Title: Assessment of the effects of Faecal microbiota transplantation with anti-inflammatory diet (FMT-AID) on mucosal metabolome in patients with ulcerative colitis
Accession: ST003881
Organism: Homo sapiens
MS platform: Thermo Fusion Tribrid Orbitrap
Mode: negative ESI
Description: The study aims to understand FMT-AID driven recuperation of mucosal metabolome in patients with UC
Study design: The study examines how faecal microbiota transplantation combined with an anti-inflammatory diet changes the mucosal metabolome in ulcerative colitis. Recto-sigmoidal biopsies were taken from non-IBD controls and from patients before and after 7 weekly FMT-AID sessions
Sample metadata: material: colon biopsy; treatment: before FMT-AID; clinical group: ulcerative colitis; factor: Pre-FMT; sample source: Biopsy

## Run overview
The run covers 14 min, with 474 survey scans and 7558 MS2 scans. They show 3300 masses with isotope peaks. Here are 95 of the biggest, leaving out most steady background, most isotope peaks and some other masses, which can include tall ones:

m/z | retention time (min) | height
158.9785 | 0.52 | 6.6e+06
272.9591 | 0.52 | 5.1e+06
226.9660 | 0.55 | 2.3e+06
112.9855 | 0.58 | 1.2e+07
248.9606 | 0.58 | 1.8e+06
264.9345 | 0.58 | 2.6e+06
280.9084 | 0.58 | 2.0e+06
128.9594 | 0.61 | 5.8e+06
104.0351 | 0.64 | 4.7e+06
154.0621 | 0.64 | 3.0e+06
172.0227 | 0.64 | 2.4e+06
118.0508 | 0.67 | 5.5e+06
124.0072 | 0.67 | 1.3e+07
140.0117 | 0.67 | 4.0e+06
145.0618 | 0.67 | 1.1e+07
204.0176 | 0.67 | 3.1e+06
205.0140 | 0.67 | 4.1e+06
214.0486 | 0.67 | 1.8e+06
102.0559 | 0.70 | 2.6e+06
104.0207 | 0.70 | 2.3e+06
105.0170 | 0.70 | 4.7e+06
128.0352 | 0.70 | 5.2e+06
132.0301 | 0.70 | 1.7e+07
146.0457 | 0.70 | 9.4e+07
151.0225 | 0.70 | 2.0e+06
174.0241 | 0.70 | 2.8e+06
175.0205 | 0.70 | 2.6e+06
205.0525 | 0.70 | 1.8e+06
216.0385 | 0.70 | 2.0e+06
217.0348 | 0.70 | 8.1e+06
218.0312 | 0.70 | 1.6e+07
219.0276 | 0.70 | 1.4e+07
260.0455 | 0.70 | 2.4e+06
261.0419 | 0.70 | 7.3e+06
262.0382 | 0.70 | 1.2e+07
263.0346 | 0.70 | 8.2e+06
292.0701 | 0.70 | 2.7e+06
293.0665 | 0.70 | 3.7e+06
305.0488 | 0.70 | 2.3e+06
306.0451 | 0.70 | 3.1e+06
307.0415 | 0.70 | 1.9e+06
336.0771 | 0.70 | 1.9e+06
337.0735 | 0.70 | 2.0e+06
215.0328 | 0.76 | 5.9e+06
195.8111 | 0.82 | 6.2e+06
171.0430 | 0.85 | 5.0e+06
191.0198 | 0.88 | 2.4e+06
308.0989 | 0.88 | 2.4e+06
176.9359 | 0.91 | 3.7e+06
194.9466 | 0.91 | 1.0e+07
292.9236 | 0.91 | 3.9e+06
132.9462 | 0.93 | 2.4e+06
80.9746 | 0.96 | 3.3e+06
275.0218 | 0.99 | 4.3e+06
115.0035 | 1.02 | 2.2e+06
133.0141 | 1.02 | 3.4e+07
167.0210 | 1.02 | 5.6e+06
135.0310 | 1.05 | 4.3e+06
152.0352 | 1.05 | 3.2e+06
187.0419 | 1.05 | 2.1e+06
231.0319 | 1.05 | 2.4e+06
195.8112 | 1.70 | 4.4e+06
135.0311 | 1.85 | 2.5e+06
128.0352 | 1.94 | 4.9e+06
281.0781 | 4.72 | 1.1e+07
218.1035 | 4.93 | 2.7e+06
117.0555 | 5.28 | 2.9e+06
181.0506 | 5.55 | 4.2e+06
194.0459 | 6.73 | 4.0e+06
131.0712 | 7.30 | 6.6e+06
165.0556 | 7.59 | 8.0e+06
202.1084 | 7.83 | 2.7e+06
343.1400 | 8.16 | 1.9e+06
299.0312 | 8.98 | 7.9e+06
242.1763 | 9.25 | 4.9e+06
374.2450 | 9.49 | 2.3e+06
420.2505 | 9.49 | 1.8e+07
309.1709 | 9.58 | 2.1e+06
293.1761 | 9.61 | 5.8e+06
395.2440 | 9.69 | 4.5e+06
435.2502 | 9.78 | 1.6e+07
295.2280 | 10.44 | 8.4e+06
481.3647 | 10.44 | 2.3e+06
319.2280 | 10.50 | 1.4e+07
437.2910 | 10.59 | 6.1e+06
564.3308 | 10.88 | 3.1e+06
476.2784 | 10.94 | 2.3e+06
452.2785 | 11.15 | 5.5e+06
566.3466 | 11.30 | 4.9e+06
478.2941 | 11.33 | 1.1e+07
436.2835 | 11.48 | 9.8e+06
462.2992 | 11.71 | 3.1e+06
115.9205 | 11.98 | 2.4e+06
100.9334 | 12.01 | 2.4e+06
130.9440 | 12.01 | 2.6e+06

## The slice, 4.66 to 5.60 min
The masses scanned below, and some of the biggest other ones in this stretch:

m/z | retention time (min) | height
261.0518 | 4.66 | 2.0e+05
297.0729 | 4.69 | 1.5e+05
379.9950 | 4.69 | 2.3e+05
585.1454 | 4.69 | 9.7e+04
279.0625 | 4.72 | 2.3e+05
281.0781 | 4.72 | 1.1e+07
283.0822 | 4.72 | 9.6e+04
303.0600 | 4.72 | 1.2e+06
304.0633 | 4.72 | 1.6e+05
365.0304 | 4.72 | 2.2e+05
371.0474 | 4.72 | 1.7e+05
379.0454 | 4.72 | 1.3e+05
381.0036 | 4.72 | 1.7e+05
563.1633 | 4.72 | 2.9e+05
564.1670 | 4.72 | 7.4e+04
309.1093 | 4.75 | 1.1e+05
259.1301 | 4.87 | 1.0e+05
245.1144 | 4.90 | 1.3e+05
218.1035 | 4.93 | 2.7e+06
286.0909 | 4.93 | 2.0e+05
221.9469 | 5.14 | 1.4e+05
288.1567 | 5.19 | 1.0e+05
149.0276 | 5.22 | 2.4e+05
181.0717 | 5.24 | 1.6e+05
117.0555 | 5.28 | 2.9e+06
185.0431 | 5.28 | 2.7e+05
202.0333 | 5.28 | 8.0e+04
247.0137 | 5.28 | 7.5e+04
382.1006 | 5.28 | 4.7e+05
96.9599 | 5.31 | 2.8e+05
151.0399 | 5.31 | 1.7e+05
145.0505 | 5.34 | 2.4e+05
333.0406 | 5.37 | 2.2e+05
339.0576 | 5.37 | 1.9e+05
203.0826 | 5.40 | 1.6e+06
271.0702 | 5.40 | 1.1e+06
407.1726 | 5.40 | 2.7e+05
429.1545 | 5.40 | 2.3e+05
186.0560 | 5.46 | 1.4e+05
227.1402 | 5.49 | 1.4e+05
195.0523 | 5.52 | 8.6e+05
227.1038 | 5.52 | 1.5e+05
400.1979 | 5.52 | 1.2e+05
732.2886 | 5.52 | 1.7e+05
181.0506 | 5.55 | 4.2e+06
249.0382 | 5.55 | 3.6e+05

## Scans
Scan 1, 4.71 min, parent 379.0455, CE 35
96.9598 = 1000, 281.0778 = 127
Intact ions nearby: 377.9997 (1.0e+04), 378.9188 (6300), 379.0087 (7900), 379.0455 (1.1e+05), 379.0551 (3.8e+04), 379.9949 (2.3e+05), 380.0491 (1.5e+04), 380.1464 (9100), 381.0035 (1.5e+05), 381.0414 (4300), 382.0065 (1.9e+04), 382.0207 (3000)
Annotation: Candidate ion formulas, none certain: C12H15N2O10S- 0.77. The first would be C12H16N2O10S as [M-H]-. If C12H15N2O10S-: fragment formulas: 281.0778 C12H13N2O6-, 96.9598 HO4S-. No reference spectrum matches.

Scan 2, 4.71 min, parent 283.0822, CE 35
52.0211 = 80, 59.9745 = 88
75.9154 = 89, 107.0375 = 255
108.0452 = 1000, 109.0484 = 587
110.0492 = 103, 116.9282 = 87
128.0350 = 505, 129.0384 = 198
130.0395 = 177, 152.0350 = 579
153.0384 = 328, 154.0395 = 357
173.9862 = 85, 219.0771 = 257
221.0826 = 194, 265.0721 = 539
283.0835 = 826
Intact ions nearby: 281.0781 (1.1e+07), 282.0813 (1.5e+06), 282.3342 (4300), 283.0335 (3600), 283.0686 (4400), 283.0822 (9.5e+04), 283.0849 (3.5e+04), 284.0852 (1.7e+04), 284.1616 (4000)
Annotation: Losses from the precursor: H2O to 265.0721, C5H7NO3 to 154.0395. Formula: undetermined. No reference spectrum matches.

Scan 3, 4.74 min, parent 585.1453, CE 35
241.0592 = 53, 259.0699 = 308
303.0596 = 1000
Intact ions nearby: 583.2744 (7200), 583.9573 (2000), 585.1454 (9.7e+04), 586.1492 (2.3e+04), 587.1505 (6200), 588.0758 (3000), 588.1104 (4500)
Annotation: Candidate ion formulas, none certain: C19H30N4O15P- 0.46. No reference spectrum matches.

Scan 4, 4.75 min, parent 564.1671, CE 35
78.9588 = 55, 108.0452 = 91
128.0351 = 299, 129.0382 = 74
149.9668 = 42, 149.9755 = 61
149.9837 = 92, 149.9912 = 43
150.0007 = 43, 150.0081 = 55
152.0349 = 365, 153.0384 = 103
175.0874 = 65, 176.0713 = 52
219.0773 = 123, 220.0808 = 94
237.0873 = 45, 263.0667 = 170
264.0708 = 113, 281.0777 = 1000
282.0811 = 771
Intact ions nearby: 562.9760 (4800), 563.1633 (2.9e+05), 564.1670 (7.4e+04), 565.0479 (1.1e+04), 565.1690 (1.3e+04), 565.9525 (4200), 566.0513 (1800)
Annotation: Formula: undetermined. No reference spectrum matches.

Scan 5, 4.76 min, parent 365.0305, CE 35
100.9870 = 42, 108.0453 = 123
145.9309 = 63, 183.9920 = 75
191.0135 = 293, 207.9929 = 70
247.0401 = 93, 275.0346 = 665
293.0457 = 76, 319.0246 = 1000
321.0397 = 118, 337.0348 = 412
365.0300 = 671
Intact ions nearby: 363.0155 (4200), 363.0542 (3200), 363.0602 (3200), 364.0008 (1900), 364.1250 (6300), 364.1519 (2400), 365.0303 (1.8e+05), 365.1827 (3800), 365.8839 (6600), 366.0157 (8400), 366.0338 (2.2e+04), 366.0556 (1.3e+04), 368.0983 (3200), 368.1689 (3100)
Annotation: Losses from the precursor: CO to 337.0348, CO2 to 321.0397, CH2O2 to 319.0246. Formula: undetermined. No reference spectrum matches.

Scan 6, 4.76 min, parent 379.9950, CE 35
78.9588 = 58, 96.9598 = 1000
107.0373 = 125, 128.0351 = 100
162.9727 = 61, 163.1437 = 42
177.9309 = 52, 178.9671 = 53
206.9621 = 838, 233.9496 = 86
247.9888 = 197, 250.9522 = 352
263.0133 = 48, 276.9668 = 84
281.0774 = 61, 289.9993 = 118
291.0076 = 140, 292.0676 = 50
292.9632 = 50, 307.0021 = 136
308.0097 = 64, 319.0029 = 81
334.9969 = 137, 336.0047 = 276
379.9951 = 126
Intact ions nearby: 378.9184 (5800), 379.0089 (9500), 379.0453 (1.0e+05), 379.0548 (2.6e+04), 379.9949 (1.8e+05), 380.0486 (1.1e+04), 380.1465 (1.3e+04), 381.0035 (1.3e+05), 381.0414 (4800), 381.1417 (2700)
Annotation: Losses from the precursor: CO2 to 336.0047, C5H7NO3 to 250.9522. Formula: undetermined. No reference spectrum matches.

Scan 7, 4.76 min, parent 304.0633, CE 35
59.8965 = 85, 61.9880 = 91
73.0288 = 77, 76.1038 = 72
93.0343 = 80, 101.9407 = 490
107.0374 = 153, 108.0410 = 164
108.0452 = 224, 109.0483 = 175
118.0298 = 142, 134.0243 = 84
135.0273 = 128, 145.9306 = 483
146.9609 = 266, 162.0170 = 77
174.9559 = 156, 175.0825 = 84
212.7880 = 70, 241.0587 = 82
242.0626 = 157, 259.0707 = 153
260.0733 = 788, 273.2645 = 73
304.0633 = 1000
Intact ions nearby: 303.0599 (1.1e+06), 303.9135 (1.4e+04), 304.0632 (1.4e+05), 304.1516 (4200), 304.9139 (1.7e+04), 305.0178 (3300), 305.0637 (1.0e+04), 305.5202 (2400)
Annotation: Losses from the precursor: CO2 to 260.0733. Formula: undetermined. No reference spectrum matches.

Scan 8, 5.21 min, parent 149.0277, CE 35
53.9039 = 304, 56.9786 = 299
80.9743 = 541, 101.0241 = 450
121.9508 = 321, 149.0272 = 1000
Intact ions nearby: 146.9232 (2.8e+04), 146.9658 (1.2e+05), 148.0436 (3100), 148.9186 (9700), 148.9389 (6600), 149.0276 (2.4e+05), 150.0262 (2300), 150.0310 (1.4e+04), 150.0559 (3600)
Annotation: Ion formula probably C5H9O3S-. Much of the strong signal is not assigned to this ion.

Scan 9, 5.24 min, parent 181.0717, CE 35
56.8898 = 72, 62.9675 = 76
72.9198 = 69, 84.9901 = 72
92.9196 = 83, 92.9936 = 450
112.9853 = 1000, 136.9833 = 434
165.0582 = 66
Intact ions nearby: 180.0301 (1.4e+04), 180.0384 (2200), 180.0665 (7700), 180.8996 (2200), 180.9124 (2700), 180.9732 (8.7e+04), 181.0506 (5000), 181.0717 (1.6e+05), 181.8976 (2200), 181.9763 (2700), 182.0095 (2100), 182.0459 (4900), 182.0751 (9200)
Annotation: Ion formula probably C6H13O6-. Much of the strong signal is not assigned to this ion.

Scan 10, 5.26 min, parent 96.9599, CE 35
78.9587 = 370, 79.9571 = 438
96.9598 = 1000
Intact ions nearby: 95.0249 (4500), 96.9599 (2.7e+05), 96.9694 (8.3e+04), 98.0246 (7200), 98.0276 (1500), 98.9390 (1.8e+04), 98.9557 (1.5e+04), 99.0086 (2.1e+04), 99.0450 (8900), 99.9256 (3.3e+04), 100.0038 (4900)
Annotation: Reads as inorganic or metal-containing ion.

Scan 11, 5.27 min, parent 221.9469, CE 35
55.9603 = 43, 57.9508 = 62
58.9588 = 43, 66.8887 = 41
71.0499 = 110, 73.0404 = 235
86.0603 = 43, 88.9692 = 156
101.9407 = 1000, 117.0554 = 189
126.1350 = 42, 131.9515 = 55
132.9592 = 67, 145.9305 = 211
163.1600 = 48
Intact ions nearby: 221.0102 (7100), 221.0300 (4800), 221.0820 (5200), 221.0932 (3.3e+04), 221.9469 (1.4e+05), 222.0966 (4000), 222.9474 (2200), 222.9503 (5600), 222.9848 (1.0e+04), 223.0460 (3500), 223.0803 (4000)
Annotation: Reads as inorganic or metal-containing ion.

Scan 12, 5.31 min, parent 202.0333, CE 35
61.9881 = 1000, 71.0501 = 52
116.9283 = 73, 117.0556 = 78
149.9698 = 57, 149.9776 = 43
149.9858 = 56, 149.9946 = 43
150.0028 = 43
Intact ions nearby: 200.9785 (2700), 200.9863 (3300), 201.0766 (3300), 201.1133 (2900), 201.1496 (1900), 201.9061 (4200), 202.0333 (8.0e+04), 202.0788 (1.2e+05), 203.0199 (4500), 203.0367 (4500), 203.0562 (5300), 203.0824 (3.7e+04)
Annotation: Formula: undetermined. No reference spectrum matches. The spectrum may be mixed.

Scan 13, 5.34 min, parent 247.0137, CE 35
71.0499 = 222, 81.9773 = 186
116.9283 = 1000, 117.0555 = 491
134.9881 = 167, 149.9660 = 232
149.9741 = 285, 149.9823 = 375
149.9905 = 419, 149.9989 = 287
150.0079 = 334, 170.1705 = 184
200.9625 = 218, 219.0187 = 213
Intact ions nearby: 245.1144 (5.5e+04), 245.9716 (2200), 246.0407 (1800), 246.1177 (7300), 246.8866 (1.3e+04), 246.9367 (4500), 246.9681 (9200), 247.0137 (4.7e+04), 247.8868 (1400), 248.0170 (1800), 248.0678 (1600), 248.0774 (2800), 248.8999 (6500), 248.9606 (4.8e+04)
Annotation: Losses from the precursor: CO to 219.0187. Formula: undetermined. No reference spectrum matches.

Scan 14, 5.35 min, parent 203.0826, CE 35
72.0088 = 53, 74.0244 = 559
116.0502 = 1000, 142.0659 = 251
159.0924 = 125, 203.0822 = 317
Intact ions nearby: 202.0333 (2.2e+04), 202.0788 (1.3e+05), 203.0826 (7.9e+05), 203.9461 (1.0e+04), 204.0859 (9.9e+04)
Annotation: C11H12N2O2, seen as [M-H]-. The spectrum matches Tryptophan, C(=O)(O)C(N)Cc1c[nH]c2ccccc12 (MSI level 2). Isomers are not excluded. Compound class: Indoles and derivatives.
Peaks:
72.0088 C2H2NO2-
74.0244 C2H4NO2- glycinate
116.0502 C8H6N- (C3H5NO2 lost)
142.0659 C10H8N- (CH3NO2 lost)
159.0924 C10H11N2- (CO2 lost)
203.0822 C11H11N2O2- precursor

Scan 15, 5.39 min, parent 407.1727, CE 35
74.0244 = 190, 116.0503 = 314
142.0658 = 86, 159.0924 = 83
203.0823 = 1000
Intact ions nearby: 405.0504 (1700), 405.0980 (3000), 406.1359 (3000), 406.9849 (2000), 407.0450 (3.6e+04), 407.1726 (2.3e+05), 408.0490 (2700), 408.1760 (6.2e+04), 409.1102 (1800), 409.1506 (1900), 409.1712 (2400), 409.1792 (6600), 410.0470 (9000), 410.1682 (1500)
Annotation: Appears at about the same time as scan 14, and the two masses fit one molecule, C11H12N2O2, as [M-H]- there and [2M-H]- here. The ion is then C22H23N4O4-.
Peaks:
74.0244 C2H4NO2-
116.0503 C8H6N-
142.0658 C10H8N-
159.0924 C10H11N2-
203.0823 C11H11N2O2-

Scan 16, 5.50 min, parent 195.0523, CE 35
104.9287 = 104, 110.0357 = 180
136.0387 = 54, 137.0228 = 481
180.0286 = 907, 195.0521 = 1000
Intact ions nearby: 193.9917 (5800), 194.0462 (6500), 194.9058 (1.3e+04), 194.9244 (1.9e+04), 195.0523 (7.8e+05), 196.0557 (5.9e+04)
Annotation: The ion is C7H7N4O3-.
Peaks:
110.0357 C4H4N3O- (C3H3NO2 lost)
137.0228 C5H3N3O2-•
180.0286 C6H4N4O3-•
195.0521 C7H7N4O3- precursor

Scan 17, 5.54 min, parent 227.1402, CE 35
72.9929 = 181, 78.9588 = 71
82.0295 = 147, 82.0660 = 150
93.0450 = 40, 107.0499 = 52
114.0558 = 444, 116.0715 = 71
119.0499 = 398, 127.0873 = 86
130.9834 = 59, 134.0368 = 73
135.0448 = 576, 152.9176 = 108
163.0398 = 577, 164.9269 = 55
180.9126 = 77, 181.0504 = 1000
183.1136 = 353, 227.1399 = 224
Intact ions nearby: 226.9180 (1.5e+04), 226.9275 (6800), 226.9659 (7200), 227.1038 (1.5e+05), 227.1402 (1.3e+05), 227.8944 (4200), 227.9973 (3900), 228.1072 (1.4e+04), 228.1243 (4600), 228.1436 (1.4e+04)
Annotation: The ion is C11H19N2O3-. A better scan would help confirm this. The spectrum may be mixed.
Peaks:
72.9929 C2HO3-
82.0295 C4H4NO-
82.0660 C5H8N-
93.0450 C5H5N2-
107.0499 C7H7O-
114.0558 C5H8NO2-
116.0715 C5H10NO2-
119.0499 C8H7O-
127.0873 C6H11N2O-
135.0448 C8H7O2-
183.1136 C9H15N2O2- (C2H4O lost)
227.1399 C11H19N2O3- precursor

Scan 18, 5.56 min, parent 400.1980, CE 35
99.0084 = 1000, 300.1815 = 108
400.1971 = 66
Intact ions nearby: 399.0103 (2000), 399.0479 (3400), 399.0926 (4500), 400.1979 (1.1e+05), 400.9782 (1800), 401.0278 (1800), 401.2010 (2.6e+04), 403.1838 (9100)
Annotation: Ion formula probably C19H30NO8-.
Peaks:
99.0084 C4H3O3-
300.1815 C15H26NO5-
400.1971 C19H30NO8- precursor

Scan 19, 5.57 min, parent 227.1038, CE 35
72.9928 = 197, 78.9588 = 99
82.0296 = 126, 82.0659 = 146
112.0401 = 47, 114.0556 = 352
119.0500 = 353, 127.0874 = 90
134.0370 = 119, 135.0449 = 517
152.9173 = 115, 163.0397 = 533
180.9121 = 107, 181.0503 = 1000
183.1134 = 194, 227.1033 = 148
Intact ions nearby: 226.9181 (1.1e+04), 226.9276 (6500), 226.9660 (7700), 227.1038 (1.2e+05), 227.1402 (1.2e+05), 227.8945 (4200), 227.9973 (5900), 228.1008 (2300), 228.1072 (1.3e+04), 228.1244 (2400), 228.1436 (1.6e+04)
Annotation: Ion formula probably C10H15N2O4-. The spectrum may be mixed.
Peaks:
72.9928 C2HO3-
82.0296 C4H4NO-
82.0659 C5H8N-
112.0401 C5H6NO2-
114.0556 C5H8NO2-
119.0500 C8H7O-
127.0874 C6H11N2O-
134.0370 C8H6O2-•
135.0449 C8H7O2- (C2H8N2O2 lost)
163.0397 C9H7O3-
181.0503 C9H9O4- (CH6N2 lost)
183.1134 C9H15N2O2- (CO2 lost)
227.1033 C10H15N2O4- precursor

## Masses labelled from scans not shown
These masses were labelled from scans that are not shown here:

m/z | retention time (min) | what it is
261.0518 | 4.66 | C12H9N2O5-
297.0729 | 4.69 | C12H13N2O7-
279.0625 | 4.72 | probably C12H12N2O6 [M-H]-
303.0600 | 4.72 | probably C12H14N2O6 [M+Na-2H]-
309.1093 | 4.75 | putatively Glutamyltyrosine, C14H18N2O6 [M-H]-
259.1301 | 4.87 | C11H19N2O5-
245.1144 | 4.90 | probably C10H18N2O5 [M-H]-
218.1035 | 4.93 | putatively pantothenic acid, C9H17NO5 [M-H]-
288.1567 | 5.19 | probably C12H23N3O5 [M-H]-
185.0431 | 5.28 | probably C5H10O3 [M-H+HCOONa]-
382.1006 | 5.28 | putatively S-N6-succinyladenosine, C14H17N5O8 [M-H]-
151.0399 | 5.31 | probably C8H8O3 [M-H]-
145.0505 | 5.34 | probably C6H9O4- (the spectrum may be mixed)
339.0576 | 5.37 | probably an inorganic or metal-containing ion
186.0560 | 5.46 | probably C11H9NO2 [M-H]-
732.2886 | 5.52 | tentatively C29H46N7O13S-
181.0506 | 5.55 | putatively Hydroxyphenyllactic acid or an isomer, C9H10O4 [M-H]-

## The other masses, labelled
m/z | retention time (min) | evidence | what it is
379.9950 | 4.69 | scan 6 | not assigned
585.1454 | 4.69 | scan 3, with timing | probably [2M+Na-2H]- of the molecule that gives 303.0600 (C12H14N2O6)
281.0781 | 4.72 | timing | probably [M-H]- of the molecule that gives 303.0600 (C12H14N2O6)
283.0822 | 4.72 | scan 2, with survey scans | probably an isotope peak of 281.0781
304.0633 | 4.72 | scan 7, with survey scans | probably an isotope peak of 303.0600
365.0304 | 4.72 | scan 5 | not assigned
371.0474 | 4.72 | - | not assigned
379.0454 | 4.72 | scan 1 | not assigned
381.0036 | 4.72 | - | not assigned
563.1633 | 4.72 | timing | probably [2M-H]- of the molecule that gives 303.0600 (C12H14N2O6)
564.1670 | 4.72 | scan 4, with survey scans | probably an isotope peak of 563.1633
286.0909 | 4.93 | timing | probably [M-H+HCOONa]- of the molecule that gives 218.1035 (putatively pantothenic acid)
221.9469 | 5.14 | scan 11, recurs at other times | probably an inorganic or metal-containing ion (perhaps background, or a peak's tail)
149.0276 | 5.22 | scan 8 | tentatively C5H9O3S- (the spectrum may be mixed)
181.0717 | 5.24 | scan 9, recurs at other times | tentatively C6H13O6- (the spectrum may be mixed) (perhaps background, or a peak's tail)
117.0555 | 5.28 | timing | probably [M-H]- of the molecule that gives 185.0431 (C5H10O3)
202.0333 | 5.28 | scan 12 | not assigned
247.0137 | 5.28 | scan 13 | not assigned
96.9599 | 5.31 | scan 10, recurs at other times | probably an inorganic or metal-containing ion (perhaps background, or a peak's tail)
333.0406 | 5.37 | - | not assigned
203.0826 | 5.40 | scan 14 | putatively Tryptophan, C11H12N2O2 [M-H]-
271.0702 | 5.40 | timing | probably [M-H+HCOONa]- of the molecule that gives 203.0826 (putatively Tryptophan)
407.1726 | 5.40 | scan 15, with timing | probably [2M-H]- of the molecule that gives 203.0826 (putatively Tryptophan)
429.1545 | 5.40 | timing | probably [2M+Na-2H]- of the molecule that gives 203.0826 (putatively Tryptophan)
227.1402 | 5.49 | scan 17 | probably C11H19N2O3- (the spectrum may be mixed)
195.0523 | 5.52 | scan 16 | C7H7N4O3-
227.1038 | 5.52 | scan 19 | tentatively C10H15N2O4- (the spectrum may be mixed)
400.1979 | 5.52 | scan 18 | tentatively C19H30NO8-
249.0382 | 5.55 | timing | probably [M-H+HCOONa]- of the molecule that gives 181.0506 (putatively Hydroxyphenyllactic acid or an isomer)

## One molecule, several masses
- At 4.72 min, 4 masses probably come from one molecule, C12H14N2O6: 303.0600 [M+Na-2H]-, 281.0781 [M-H]-, 563.1633 [2M-H]- and 585.1454 [2M+Na-2H]-.
- At 4.93 min, 2 masses probably come from one molecule, putatively pantothenic acid (C9H17NO5): 218.1035 [M-H]- and 286.0909 [M-H+HCOONa]-.
- At 5.28 min, 2 masses probably come from one molecule, C5H10O3: 185.0431 [M-H+HCOONa]- and 117.0555 [M-H]-.
- At 5.40 min, 4 masses probably come from one molecule, putatively Tryptophan (C11H12N2O2): 203.0826 [M-H]-, 271.0702 [M-H+HCOONa]-, 407.1726 [2M-H]- and 429.1545 [2M+Na-2H]-.
- At 5.55 min, 2 masses probably come from one molecule, putatively Hydroxyphenyllactic acid or an isomer (C9H10O4): 181.0506 [M-H]- and 249.0382 [M-H+HCOONa]-.